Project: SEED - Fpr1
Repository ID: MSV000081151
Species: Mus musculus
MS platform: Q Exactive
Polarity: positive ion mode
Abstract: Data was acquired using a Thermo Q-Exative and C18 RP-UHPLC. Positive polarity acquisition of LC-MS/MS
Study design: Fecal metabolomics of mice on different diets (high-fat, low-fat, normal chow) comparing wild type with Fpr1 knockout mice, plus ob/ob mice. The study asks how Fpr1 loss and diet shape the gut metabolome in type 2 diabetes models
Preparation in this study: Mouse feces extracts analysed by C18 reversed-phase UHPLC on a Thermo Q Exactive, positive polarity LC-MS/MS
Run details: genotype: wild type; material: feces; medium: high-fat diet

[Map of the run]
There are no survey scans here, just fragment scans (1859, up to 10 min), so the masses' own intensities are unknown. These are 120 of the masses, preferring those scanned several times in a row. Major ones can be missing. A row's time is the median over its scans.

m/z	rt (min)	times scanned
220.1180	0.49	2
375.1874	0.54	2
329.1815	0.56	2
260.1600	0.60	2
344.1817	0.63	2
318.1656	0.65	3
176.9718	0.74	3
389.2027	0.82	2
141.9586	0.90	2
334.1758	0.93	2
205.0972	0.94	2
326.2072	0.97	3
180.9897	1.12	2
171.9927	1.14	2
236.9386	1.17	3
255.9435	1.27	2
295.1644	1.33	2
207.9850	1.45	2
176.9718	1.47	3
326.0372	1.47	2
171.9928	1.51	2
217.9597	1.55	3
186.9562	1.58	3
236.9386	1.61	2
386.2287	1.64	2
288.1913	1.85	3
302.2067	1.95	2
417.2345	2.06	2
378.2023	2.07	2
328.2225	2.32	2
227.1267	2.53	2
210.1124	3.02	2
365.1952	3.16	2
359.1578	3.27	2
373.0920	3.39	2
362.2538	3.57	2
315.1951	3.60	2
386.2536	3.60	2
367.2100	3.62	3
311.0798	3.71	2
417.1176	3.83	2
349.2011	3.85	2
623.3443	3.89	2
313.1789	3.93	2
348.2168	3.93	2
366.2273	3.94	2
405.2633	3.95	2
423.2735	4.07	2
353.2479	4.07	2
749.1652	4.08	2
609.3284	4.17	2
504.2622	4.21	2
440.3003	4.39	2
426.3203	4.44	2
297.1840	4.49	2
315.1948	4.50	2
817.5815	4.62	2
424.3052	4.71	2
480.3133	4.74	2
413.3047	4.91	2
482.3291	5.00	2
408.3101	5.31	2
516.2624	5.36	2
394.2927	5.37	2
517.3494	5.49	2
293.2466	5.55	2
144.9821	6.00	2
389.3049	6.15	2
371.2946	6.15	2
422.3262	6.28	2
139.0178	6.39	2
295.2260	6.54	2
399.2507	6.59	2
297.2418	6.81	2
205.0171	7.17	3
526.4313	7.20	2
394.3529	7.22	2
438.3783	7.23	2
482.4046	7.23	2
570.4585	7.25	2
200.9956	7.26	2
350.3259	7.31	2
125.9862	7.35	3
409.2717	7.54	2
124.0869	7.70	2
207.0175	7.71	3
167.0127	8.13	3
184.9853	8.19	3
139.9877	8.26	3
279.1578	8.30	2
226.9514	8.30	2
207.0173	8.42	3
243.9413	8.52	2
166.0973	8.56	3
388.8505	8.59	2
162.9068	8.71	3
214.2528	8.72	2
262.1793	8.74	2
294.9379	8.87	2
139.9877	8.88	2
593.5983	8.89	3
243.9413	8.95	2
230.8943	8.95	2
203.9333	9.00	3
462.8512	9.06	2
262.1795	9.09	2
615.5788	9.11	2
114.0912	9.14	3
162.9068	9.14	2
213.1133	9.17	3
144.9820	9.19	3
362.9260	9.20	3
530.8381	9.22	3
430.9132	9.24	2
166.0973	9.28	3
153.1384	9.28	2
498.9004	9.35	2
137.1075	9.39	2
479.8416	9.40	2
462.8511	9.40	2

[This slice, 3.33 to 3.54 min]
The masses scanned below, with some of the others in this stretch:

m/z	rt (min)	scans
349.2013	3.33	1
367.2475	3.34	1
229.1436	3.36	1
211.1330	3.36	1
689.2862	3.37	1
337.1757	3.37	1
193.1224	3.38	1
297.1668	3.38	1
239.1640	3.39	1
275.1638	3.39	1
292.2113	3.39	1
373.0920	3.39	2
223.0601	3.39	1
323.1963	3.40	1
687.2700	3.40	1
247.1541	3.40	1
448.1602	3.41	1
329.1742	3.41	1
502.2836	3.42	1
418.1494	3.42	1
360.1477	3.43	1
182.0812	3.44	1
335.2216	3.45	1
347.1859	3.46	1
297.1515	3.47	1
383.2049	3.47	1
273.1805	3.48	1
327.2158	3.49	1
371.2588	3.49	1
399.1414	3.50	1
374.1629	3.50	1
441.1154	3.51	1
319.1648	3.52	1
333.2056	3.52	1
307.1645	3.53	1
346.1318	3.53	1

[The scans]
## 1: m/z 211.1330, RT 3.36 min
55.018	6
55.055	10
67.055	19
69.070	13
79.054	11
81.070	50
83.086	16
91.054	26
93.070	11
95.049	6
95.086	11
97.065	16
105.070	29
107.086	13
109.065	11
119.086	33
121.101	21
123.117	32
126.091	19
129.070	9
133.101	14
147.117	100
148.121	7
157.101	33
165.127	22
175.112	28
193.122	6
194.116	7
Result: Losses from the precursor: 2 H2O to 175.112, CH2O2 to 165.127, 3 H2O to 157.101, CH2O2 + H2O to 147.117. Tentatively the lipid FA 12:2;O2 (C12H20O4, [M+H-H2O]+). Confidence 0.50.

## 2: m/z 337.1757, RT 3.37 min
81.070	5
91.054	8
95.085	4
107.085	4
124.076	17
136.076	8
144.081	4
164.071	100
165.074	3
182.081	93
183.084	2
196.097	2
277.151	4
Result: Best ion formula, uncertain: C17H25N2O5+. This scan alone may not settle the call. Confidence 0.71.

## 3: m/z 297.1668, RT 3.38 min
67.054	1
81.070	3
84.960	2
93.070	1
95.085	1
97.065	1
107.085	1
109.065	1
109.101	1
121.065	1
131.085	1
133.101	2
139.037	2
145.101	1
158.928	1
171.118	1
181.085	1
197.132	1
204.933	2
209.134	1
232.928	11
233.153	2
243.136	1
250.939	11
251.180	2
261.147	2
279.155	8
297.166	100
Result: Likely inorganic or metal-containing ion. This scan alone may not settle the call. Confidence 0.78.

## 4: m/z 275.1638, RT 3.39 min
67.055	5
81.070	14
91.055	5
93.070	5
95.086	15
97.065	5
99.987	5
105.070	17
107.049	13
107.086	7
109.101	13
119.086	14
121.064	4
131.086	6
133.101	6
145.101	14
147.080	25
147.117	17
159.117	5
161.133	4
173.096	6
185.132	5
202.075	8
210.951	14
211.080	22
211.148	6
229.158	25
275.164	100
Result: Losses from the precursor: CH2O2 to 229.158, CH2O2 + H2O to 211.148. [M+H]+ of C17H22O3; best candidate, uncertain: Podocarpic acid, CC1(C(=O)O)CCCC2(C)c3cc(O)ccc3CCC12. Confidence 0.58.
Possible structures for C17H22O3 [M+H]+ (probability):
  0.58 Podocarpic acid, CC1(C(=O)O)CCCC2(C)c3cc(O)ccc3CCC12
  0.09 CC12CCC(=O)C=C1CCC1C2=CCCC1(C)C(=O)O
  0.06 CC12CCCC3(OC1=O)C2CC=C1CC(=O)CCC13C
  0.05 13-Hydroxy-8,11,13-podocarpatrien-18-oic acid, CC1(C(=O)O)CCCC2(C)c3ccc(O)cc3CCC12
  0.22 other

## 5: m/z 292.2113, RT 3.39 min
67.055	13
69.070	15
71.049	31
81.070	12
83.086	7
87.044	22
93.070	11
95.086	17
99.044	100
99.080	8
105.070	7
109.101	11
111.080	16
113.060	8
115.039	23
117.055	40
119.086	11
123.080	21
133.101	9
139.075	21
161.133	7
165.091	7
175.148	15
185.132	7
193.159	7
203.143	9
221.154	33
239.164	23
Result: Tentatively the lipid FA 14:1;O3 (C14H26O5, [M+NH4]+). Confidence 0.72.

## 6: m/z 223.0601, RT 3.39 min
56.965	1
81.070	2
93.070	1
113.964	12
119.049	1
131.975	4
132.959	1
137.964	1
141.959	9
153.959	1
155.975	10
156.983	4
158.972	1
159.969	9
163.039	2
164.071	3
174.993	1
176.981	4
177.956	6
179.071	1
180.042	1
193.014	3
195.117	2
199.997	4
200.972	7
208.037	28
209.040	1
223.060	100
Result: Best ion formula, uncertain: C11H11O5+.

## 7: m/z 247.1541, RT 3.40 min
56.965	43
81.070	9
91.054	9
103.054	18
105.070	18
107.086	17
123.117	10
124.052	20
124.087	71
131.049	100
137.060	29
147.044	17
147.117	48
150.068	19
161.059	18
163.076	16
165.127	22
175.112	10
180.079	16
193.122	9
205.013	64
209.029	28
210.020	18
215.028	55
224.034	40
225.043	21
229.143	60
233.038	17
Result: Losses from the precursor: H2O to 229.143. Composition C12H23O5+; not identified further. This scan alone may not settle the call.

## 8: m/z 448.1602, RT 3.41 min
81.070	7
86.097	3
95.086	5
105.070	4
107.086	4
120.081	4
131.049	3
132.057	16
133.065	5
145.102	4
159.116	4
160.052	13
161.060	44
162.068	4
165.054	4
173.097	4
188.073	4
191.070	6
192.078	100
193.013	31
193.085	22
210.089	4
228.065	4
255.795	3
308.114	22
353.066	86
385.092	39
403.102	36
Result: Losses from the precursor: C2H7N to 403.102. Best ion formula, uncertain: C22H26NO9+. Confidence 0.55.

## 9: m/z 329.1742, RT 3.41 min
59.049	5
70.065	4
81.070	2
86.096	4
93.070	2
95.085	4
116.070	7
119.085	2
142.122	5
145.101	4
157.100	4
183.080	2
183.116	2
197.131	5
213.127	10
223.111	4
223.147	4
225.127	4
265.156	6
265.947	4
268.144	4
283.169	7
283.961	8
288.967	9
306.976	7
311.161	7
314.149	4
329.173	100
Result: Losses from the precursor: CH2O2 to 283.169, C5H8O4 to 197.131, C6H10O4 to 183.116. By mass alone: 157.100 C12H13+, 145.101 C11H13+, 116.070 C5H10NO2+, 70.065 C4H8N+, 59.049 C3H7O+. Possible markers: 70.065 (proline immonium).

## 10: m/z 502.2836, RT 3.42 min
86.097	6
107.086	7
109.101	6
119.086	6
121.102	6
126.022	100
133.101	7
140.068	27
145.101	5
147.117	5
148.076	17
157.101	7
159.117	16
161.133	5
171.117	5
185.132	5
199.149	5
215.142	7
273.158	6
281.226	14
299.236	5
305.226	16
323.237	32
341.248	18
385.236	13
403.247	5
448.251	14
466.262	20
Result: Losses from the precursor: 2 H2O to 466.262, 3 H2O to 448.251. Ion C25H44NO7S+, likely [M+H]+ of C25H43NO7S; structure open. Confidence 0.93. Likely class: Steroids and steroid derivatives.
Possible structures for C25H43NO7S [M+H]+ (probability):
  0.12 CC(CC(=O)NCCS(=O)(=O)O)C1CCC2C3C(O)C(O)C4CC(O)CCC4(C)C3CCC12C (in silico)
  0.88 other

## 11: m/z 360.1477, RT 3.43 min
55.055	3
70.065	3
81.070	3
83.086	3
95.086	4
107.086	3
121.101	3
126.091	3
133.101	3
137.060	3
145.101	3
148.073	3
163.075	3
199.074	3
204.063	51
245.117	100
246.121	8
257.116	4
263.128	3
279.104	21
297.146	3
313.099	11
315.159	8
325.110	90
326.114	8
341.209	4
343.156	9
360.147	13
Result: Losses from the precursor: H2O + NH3 to 325.110. Ion C16H26NO6S+, likely [M+NH4]+ of C16H22O6S; structure open. This scan alone may not settle the call. Confidence 0.80.
Possible structures for C16H22O6S [M+NH4]+ (probability):
  0.11 C=C1CC(O)C2C(CS(=O)OC)C(=O)OC2C2C(C)C(=O)CC12
  0.05 CC1CC2OC(=O)C(CS(C)(=O)=O)C2C(O)C2(C)C(=O)C=CC12
  0.05 C=C1CC(O)C2C(CS(C)(=O)=O)C(=O)OC2C2C(C)C(=O)CC12
  0.79 other

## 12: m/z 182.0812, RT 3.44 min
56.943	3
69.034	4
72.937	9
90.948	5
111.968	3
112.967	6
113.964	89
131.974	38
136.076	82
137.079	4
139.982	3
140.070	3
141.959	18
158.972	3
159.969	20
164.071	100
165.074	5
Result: Losses from the precursor: H2O to 164.071, CH2O2 to 136.076. Best ion formula, uncertain: C9H12NO3+. Confidence 0.68.
Possible structures for C9H11NO3 [M+H]+ (probability):
  0.12 Tyrosine, NC(Cc1ccc(O)cc1)C(=O)O
  0.88 other

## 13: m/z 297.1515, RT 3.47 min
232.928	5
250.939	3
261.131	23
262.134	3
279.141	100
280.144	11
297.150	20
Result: Losses from the precursor: H2O to 279.141, 2 H2O to 261.131. Tentative formulas, best first: C16H25O3S+ 0.84. The first would be C16H24O3S as [M+H]+.

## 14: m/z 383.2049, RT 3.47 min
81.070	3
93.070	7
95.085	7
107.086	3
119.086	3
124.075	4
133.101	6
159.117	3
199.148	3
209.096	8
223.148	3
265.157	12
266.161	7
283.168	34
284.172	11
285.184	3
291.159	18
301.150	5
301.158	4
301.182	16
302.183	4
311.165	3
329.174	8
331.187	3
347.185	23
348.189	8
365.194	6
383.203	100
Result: Losses from the precursor: H2O to 365.194, 2 H2O to 347.185, 3 H2O to 329.174. By mass alone: 133.101 C10H13+, 107.086 C8H11+, 95.085 C7H11+, 93.070 C7H9+, 81.070 C6H9+.

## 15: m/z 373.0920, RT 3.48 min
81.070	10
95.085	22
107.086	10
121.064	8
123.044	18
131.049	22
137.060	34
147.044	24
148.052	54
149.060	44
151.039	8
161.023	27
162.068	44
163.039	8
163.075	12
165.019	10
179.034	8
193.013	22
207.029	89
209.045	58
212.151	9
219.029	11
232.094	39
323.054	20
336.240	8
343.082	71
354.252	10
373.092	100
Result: Composition C19H17O8+; not identified further. Confidence 1.00.

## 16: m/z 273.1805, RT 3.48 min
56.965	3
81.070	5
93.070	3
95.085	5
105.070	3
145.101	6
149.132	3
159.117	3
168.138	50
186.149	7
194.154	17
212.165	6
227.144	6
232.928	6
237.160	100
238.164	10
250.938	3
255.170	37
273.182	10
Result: Composition C13H25N2O4+; not identified further. Confidence 0.97.

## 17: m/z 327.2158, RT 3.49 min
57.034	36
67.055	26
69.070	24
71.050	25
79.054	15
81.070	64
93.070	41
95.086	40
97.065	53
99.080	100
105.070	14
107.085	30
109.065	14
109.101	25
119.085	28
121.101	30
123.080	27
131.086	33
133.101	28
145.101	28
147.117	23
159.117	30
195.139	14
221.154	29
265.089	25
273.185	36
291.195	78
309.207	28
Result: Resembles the [M+H-H2O]+ spectrum of FA 18:2;O3 (m/z 311.2217); the precursor differs by +O. Ion formula C18H31O5+. Suggests an extra oxygen (hydroxylated or oxidized form). The formula is firmer than the structure.

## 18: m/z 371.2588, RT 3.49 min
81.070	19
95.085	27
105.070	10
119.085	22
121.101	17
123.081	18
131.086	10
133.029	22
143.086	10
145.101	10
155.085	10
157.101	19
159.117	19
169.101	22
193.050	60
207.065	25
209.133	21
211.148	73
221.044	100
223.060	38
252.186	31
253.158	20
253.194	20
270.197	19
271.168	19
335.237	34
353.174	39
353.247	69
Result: Losses from the precursor: H2O to 353.247, 2 H2O to 335.237. By mass alone: 169.101 C13H13+, 157.101 C12H13+, 119.085 C9H11+, 95.085 C7H11+, 81.070 C6H9+.

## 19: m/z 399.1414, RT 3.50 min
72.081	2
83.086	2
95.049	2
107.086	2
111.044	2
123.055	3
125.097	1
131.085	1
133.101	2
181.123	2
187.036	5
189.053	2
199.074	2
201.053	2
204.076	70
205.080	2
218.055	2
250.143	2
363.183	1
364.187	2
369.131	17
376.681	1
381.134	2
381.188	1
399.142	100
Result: Ion C20H24NaO7+, likely [M+Na]+ of C20H24O7; structure open. Confidence 0.96.
Possible structures for C20H24O7 [M+Na]+ (probability):
  0.21 COc1cc(C(=O)C(CO)Oc2ccc(CCCO)cc2OC)ccc1O (in silico)
  0.79 other

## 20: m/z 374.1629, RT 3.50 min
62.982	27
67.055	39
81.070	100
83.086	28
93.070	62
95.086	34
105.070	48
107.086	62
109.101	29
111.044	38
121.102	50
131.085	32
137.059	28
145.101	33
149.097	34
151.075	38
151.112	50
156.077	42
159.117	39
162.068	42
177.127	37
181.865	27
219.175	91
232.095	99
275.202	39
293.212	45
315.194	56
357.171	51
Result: Ion C17H28NO6S+, likely [M+NH4]+ of C17H24O6S; structure open. This scan alone may not settle the call. Confidence 0.76.

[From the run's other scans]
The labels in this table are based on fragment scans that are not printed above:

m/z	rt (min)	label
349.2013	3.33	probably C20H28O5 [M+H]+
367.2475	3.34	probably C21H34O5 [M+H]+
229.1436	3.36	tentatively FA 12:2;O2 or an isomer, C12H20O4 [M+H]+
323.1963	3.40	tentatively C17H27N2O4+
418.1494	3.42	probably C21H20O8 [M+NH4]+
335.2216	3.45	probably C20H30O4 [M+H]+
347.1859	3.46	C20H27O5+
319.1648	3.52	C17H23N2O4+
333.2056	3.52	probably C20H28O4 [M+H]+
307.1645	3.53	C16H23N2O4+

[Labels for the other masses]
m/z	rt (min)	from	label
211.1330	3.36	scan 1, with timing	probably [M+H-H2O]+ of the molecule that gives 229.1436 (tentatively FA 12:2;O2 or an isomer)
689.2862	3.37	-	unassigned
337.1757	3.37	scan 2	tentatively C17H25N2O5+
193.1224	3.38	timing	probably [M+H-2H2O]+ of the molecule that gives 229.1436 (tentatively FA 12:2;O2 or an isomer)
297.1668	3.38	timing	probably [M+Na]+ of the molecule that gives 292.2113 (tentatively FA 14:1;O3)
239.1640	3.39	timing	probably [M+H-2H2O]+ of the molecule that gives 292.2113 (tentatively FA 14:1;O3)
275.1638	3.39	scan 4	tentatively Podocarpic acid, C17H22O3 [M+H]+
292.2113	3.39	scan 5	tentatively FA 14:1;O3, C14H26O5 [M+NH4]+
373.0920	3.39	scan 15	C19H17O8+
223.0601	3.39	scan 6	tentatively C11H11O5+
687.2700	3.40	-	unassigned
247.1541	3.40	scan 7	probably C12H23O5+
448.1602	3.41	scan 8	tentatively C22H26NO9+
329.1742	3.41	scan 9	unassigned
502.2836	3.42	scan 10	probably C25H43NO7S [M+H]+
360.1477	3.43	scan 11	probably C16H22O6S [M+NH4]+
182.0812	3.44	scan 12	tentatively C9H12NO3+
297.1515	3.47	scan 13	unassigned
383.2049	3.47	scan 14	unassigned
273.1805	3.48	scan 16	C13H25N2O4+
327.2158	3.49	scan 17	C18H31O5+
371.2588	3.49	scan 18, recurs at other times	unassigned (perhaps background, or a peak's tail)
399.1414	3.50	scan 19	probably C20H24O7 [M+Na]+
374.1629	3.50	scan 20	probably C17H24O6S [M+NH4]+
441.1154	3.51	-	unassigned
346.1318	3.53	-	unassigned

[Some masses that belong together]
- At 3.36 min, 3 masses probably come from one molecule, tentatively FA 12:2;O2 or an isomer (C12H20O4): 229.1436 [M+H]+, 211.1330 [M+H-H2O]+ and 193.1224 [M+H-2H2O]+.
- At 3.39 min, 3 masses probably come from one molecule, tentatively FA 14:1;O3 (C14H26O5): 292.2113 [M+NH4]+, 297.1668 [M+Na]+ and 239.1640 [M+H-2H2O]+.